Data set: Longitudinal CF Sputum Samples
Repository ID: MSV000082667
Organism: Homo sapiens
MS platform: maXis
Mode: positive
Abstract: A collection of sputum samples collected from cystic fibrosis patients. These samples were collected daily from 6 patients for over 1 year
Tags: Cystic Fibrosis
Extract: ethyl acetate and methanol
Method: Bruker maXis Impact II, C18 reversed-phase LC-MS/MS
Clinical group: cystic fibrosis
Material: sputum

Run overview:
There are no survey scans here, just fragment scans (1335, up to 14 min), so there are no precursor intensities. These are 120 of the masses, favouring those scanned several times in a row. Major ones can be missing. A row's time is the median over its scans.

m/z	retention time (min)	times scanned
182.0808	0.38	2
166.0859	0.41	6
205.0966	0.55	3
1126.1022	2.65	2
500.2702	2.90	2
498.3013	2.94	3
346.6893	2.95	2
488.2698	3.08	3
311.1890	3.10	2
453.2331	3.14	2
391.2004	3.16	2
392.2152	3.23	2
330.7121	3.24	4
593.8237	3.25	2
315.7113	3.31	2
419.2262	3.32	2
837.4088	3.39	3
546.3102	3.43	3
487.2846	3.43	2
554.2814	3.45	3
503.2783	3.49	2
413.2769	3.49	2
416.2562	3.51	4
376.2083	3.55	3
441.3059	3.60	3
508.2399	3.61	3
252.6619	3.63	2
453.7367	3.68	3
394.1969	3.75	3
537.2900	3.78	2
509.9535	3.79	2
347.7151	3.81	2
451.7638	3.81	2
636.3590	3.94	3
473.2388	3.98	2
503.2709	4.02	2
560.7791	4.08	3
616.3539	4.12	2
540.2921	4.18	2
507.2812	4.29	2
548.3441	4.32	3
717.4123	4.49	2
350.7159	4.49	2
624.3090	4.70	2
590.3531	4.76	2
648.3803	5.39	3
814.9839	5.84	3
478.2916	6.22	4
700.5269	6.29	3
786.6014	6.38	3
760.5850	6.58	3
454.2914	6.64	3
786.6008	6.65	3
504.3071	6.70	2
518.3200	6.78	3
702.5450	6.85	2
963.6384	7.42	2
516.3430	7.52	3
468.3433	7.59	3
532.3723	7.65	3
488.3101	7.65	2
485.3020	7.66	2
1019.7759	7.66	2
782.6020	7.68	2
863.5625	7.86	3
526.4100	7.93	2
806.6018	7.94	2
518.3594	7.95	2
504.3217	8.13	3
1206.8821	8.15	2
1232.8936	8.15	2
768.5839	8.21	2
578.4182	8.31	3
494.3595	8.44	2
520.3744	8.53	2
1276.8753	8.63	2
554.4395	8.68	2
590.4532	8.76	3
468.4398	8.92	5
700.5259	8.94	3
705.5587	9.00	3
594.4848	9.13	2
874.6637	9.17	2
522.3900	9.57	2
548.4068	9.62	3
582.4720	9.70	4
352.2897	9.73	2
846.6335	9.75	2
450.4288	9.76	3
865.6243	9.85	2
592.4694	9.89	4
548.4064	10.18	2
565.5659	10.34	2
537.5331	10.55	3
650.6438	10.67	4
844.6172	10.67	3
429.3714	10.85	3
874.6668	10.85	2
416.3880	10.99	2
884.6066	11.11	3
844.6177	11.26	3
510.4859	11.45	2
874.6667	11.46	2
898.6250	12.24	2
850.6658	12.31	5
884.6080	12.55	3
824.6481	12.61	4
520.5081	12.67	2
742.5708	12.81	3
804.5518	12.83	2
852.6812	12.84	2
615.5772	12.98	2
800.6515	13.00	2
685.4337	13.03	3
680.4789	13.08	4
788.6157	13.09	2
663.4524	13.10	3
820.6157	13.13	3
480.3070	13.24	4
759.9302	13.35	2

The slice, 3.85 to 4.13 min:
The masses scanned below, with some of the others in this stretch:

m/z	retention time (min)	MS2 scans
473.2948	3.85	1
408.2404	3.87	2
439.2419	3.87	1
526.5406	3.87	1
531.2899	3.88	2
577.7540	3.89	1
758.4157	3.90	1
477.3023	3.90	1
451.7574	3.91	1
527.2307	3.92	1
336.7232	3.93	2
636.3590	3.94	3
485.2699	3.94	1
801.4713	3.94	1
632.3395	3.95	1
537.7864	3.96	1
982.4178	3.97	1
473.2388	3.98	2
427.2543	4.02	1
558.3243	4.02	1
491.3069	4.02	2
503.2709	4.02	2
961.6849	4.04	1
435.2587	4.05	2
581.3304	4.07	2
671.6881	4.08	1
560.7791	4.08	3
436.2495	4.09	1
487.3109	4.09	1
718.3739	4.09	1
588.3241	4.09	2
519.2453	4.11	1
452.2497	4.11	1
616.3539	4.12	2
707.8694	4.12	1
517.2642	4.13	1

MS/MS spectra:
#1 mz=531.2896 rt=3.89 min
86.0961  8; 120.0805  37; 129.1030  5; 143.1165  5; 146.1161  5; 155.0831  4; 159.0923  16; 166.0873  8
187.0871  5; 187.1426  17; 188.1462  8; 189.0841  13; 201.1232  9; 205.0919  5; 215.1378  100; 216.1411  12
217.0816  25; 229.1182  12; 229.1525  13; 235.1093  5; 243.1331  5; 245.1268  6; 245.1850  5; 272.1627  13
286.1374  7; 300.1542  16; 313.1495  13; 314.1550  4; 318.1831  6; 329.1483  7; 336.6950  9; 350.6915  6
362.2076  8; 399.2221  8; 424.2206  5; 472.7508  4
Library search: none. No formula scored well. Fragments with one fitting formula: 120.0805 C8H10N+, 86.0961 C5H12N+. Often a marker: 120.0805 (phenylalanine immonium); isomers are possible.

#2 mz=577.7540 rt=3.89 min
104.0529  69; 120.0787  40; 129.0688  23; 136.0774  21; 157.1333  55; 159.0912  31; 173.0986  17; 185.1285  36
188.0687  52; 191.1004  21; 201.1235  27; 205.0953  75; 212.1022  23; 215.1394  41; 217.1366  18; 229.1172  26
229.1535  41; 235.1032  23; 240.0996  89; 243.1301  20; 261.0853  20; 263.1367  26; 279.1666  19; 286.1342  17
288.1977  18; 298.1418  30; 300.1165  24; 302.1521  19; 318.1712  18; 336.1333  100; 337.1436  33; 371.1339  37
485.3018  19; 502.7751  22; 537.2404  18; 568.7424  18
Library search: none. No formula scored well. Fragments with one fitting formula: 159.0912 C10H11N2+, 157.1333 C8H17N2O+. Often a marker: 159.0912 (tryptophan immonium); isomers are possible.

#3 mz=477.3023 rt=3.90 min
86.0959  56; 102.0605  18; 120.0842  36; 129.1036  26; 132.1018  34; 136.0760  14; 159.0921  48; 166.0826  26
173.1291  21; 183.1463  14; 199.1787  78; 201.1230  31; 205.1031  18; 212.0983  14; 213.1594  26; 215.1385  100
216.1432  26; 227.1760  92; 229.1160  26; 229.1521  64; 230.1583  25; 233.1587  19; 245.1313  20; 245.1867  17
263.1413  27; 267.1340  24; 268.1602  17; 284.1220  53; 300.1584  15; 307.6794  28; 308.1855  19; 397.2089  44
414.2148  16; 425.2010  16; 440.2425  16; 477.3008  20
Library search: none. No formula scored well. Fragments with one fitting formula: 132.1018 C6H14NO2+, 86.0959 C5H12N+. Often a marker: 86.0959 (leucine or isoleucine immonium); isomers are possible.

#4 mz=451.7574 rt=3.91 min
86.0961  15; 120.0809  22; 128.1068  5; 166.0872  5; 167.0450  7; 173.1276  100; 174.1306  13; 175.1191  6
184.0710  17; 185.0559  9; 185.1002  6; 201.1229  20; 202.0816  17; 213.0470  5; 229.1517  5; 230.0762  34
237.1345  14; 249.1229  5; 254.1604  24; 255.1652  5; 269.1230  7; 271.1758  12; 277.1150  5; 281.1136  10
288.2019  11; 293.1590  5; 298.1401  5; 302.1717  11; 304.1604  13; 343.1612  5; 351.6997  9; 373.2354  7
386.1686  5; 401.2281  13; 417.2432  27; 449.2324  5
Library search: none. No formula scored well. Fragments with one fitting formula: 173.1276 C8H17N2O2+, 120.0809 C8H10N+, 86.0961 C5H12N+. Often a marker: 120.0809 (phenylalanine immonium); isomers are possible.

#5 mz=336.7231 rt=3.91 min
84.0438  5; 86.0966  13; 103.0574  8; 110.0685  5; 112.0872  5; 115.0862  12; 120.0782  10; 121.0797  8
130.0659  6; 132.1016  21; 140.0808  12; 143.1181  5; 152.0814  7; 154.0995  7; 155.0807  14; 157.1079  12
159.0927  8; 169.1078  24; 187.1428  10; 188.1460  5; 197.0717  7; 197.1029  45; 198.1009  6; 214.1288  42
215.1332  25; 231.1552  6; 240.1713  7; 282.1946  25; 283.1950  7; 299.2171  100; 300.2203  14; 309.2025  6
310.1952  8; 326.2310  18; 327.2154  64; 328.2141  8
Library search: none. No formula scored well. Fragments with one fitting formula: 132.1016 C6H14NO2+, 115.0862 C5H11N2O+, 86.0966 C5H12N+, 84.0438 C4H6NO+.

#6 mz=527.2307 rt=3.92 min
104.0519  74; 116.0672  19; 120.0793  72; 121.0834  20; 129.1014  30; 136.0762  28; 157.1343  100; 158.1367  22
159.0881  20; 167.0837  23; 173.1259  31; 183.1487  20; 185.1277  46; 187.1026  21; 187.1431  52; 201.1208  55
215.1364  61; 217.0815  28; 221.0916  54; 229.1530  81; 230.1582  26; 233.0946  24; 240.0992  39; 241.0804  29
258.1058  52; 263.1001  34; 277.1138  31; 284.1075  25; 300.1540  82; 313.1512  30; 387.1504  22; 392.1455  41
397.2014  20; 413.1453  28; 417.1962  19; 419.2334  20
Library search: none. No formula scored well. Fragments with one fitting formula: 129.1014 C6H13N2O+.

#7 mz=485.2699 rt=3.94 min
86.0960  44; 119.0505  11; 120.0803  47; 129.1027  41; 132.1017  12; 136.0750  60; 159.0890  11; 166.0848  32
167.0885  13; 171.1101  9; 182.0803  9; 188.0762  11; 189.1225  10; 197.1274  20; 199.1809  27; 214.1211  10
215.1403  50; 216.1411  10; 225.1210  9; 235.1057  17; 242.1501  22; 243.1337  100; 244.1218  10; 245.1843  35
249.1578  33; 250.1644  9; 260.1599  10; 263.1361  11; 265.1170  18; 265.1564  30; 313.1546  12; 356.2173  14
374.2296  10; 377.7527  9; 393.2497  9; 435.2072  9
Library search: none. No formula scored well. Fragments with one fitting formula: 136.0750 C8H10NO+, 132.1017 C6H14NO2+, 120.0803 C8H10N+, 86.0960 C5H12N+. Often a marker: 136.0750 (tyrosine immonium), 120.0803 (phenylalanine immonium), 86.0960 (leucine or isoleucine immonium); isomers are possible.

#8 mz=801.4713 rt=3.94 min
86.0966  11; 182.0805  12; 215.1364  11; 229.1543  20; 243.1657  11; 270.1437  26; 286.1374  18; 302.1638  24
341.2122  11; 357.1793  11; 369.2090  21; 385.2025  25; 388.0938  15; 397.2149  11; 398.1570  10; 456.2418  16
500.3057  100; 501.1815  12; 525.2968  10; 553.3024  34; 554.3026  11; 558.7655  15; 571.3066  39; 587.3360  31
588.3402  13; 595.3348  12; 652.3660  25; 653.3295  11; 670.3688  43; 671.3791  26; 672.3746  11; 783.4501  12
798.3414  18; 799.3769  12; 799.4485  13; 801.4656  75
Best ion formula, uncertain: C36H65N8O12+. Estimated probability 0.56.
Peaks: 86.0966 C5H12N+ | 182.0805 C9H12NO3+ | 229.1543 C11H21N2O3+ | 270.1437 C12H20N3O4+ | 286.1374 C10H18N6O4+• | 302.1638 C20H20N3+ | 341.2122 C11H29N6O6+ | 357.1793 C20H25N2O4+ | 369.2090 C12H29N6O7+ | 398.1570 C18H20N7O4+ | 456.2418 C19H38NO11+ | 501.1815 C20H29N4O11+ | 525.2968 C19H41N8O9+ | 554.3026 C22H44N5O11+ | 571.3066 C25H43N6O9+ | 670.3688 C34H50N6O8+• | 801.4656 C36H65N8O12+ precursor

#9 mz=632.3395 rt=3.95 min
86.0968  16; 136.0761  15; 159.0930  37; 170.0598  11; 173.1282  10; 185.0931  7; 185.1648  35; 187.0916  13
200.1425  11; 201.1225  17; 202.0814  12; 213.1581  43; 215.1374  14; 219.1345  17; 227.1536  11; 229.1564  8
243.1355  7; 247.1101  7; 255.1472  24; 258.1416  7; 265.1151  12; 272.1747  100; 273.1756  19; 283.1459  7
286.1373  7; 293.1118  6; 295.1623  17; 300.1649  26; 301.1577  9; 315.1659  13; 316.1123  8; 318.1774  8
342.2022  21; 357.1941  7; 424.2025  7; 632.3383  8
Best ion formula, uncertain: C30H46N7O8+. Estimated probability 0.72.
Peaks: 86.0968 C5H12N+ | 136.0761 C8H10NO+ | 170.0598 C11H8NO+ | 173.1282 C8H17N2O2+ | 185.1648 C10H21N2O+ | 200.1425 C14H18N+ | 201.1225 C9H17N2O3+ | 202.0814 C7H12N3O4+ | 219.1345 C10H15N6+ | 227.1536 C15H19N2+ | 243.1355 C12H15N6+ | 255.1472 C14H17N5+• | 272.1747 C16H22N3O+ | 293.1118 C14H17N2O5+ | 301.1577 C22H21O+ | 315.1659 C13H23N4O5+ | 632.3383 C30H46N7O8+ precursor

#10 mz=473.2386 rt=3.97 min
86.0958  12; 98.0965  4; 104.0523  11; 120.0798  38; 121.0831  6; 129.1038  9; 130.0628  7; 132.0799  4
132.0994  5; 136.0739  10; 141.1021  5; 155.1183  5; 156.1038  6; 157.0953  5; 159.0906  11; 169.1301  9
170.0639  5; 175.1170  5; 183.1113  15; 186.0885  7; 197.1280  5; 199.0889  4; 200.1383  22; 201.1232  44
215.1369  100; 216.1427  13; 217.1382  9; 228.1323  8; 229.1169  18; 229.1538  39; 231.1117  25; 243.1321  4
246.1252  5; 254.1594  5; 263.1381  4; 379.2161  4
C24H33N4O6+; most likely C24H32N4O6 as [M+H]+. No structure assigned. Estimated probability 0.89.
Structure candidates, most likely first: CC(C)C(NC(=O)C1CCCN1C(=O)C(Cc1ccccc1)NC(=O)C1CCC(=O)N1)C(=O)O as [M+H]+ (in silico): 17% | CC(C)C(NC(=O)C1CCCN1C(=O)C(Cc1ccccc1)NC(=O)C(N)CCC(=O)O)C(=O)O as [M+H-H2O]+ (in silico): 3% | not listed: 80%
Peaks: 86.0958 C5H12N+ | 98.0965 C6H12N+ | 120.0798 C8H10N+ | 132.0799 C9H10N+ | 141.1021 C7H13N2O+ | 155.1183 C8H15N2O+ | 159.0906 C10H11N2+ | 197.1280 C10H17N2O2+ | 200.1383 C9H18N3O2+ | 201.1232 C9H17N2O3+ | 229.1169 C10H17N2O4+ | 229.1538 C11H21N2O3+ | 231.1117 C13H15N2O2+ | 254.1594 C10H24NO6+ | 263.1381 C14H19N2O3+

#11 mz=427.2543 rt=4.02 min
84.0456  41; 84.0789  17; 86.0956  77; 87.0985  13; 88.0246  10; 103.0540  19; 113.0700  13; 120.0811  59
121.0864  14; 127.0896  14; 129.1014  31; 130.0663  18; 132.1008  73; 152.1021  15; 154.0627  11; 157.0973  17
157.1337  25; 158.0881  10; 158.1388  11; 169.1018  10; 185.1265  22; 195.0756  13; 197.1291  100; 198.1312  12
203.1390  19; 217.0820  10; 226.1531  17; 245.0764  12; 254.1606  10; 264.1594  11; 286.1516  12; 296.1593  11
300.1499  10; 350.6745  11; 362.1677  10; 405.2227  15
Best ion formula, uncertain: C20H35N4O6+. This scan alone may not settle the call. Estimated probability 0.76.
Peaks: 86.0956 C5H12N+ | 103.0540 C8H7+ | 113.0700 C5H9N2O+ | 120.0811 C8H10N+ | 129.1014 C6H13N2O+ | 132.1008 C6H14NO2+ | 152.1021 C4H14N3O3+ | 154.0627 C8H10O3+• | 157.0973 C7H13N2O2+ | 157.1337 C8H17N2O+ | 195.0756 C9H11N2O3+ | 203.1390 C9H19N2O3+ | 217.0820 C8H13N2O5+ | 245.0764 C9H13N2O6+ | 264.1594 C15H22NO3+ | 286.1516 C13H22N2O5+• | 296.1593 C14H22N3O4+

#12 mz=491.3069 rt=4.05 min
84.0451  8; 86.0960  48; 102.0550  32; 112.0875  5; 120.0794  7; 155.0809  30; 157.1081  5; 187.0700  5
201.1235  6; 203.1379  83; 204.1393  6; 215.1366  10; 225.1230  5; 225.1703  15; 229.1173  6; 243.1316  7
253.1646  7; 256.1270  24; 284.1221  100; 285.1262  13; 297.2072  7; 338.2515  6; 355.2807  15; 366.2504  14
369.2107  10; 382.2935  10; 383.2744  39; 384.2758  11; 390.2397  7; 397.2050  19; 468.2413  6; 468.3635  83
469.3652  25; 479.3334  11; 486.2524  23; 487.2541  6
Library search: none. No formula scored well. Fragments with one fitting formula: 157.1081 C6H13N4O+, 155.0809 C7H11N2O2+, 102.0550 C4H8NO2+, 86.0960 C5H12N+. Often a marker: 86.0960 (leucine or isoleucine immonium); isomers are possible.

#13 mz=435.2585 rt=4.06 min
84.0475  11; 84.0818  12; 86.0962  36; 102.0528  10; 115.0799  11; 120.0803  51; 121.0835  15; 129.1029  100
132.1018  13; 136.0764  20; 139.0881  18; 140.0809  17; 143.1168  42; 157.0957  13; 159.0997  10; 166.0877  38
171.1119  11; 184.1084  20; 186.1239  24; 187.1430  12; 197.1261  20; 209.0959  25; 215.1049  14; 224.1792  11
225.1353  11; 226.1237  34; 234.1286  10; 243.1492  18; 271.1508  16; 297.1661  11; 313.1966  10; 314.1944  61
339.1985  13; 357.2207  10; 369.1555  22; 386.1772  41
C22H35N4O5+; most likely C22H34N4O5 as [M+H]+. No structure assigned. Estimated probability 0.92. Class: Polypeptides. This scan alone may not settle the call.
Peaks: 86.0962 C5H12N+ | 120.0803 C8H10N+ | 129.1029 C6H13N2O+ | 132.1018 C6H14NO2+ | 140.0809 C6H10N3O+ | 143.1168 C7H15N2O+ | 171.1119 C8H15N2O2+ | 184.1084 C8H14N3O2+ | 186.1239 C8H16N3O2+ | 187.1430 C9H19N2O2+ | 209.0959 C15H13O+ | 215.1049 C12H13N3O+• | 225.1353 C12H19NO3+• | 243.1492 C15H19N2O+

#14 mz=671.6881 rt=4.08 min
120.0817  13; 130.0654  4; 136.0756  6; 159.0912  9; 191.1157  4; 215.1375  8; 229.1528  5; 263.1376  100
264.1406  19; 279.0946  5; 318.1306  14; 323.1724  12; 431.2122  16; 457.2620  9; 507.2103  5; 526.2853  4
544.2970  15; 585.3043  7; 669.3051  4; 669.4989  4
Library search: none. No formula scored well. Fragments with one fitting formula: 159.0912 C10H11N2+, 136.0756 C8H10NO+.

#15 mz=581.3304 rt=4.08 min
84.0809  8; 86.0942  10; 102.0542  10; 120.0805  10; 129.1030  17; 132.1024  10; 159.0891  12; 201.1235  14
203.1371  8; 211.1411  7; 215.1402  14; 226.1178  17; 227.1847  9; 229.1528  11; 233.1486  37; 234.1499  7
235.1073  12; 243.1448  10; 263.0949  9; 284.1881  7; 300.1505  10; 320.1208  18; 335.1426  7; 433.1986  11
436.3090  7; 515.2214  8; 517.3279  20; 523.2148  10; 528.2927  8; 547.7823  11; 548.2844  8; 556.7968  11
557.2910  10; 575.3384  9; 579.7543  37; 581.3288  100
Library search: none. No formula scored well. Fragments with one fitting formula: 120.0805 C8H10N+, 102.0542 C4H8NO2+, 84.0809 C5H10N+. Often a marker: 120.0805 (phenylalanine immonium), 84.0809 (lysine or pipecolate immonium); isomers are possible.

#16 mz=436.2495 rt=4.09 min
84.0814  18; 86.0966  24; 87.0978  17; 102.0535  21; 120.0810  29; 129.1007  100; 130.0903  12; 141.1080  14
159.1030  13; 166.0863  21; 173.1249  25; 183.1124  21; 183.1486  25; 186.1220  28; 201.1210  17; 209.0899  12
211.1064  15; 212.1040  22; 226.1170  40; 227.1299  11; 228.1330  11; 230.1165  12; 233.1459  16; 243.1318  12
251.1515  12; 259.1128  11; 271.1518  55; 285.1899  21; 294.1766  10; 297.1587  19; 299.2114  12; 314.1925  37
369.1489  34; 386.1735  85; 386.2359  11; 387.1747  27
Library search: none. No formula scored well. Fragments with one fitting formula: 166.0863 C9H12NO2+, 86.0966 C5H12N+. Often a marker: 86.0966 (leucine or isoleucine immonium); isomers are possible.

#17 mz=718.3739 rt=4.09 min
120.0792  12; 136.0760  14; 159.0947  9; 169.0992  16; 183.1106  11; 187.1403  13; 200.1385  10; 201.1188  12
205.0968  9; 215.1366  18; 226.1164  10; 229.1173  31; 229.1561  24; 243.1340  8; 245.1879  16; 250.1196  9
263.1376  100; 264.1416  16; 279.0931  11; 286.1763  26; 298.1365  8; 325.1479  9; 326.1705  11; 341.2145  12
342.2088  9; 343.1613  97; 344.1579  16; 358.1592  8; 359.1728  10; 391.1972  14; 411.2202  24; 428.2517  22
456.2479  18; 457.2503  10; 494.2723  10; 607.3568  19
C34H52N7O10+; most likely C34H51N7O10 as [M+H]+. No structure assigned. Estimated probability 0.87.
Peaks: 136.0760 C8H10NO+ | 183.1106 C7H13N5O+• | 200.1385 C9H18N3O2+ | 205.0968 C11H13N2O2+ | 226.1164 C8H14N6O2+• | 229.1173 C10H17N2O4+ | 229.1561 C14H19N3+• | 245.1879 C15H23N3+• | 263.1376 C14H19N2O3+ | 279.0931 C8H15N4O7+ | 325.1479 C13H25O9+ | 342.2088 C10H28N7O6+ | 391.1972 C19H27N4O5+ | 456.2479 C25H34N3O5+ | 457.2503 C17H37N4O10+

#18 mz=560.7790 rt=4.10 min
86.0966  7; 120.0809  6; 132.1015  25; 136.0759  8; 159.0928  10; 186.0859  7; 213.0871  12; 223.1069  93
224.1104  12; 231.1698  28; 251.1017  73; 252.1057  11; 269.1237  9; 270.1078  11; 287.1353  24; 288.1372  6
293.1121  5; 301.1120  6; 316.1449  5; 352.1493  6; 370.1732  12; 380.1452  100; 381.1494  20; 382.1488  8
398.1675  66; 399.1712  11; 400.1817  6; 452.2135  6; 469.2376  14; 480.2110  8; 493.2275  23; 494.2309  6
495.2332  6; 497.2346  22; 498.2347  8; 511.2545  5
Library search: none. No formula scored well. Fragments with one fitting formula: 132.1015 C6H14NO2+, 120.0809 C8H10N+, 86.0966 C5H12N+.

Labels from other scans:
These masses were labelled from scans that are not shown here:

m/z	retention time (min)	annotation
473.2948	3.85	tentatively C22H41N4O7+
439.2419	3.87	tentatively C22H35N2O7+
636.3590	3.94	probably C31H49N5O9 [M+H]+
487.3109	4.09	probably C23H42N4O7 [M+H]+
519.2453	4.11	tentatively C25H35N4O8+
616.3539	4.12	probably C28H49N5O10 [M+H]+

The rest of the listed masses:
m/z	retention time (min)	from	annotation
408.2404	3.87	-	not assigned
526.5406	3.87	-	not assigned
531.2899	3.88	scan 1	not assigned
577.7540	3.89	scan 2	not assigned
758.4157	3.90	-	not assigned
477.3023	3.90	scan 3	not assigned
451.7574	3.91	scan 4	not assigned
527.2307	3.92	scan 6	not assigned
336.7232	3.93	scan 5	not assigned
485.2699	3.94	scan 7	not assigned
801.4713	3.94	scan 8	tentatively C36H65N8O12+
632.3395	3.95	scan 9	tentatively C30H46N7O8+
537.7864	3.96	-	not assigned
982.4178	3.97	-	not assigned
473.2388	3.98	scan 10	probably C24H32N4O6 [M+H]+
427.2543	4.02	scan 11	tentatively C20H35N4O6+
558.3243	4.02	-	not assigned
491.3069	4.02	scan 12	not assigned
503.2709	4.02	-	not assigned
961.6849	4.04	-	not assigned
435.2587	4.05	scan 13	probably C22H34N4O5 [M+H]+
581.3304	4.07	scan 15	not assigned
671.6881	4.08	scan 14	not assigned
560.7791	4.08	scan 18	not assigned
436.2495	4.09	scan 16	not assigned
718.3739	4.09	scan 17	probably C34H51N7O10 [M+H]+
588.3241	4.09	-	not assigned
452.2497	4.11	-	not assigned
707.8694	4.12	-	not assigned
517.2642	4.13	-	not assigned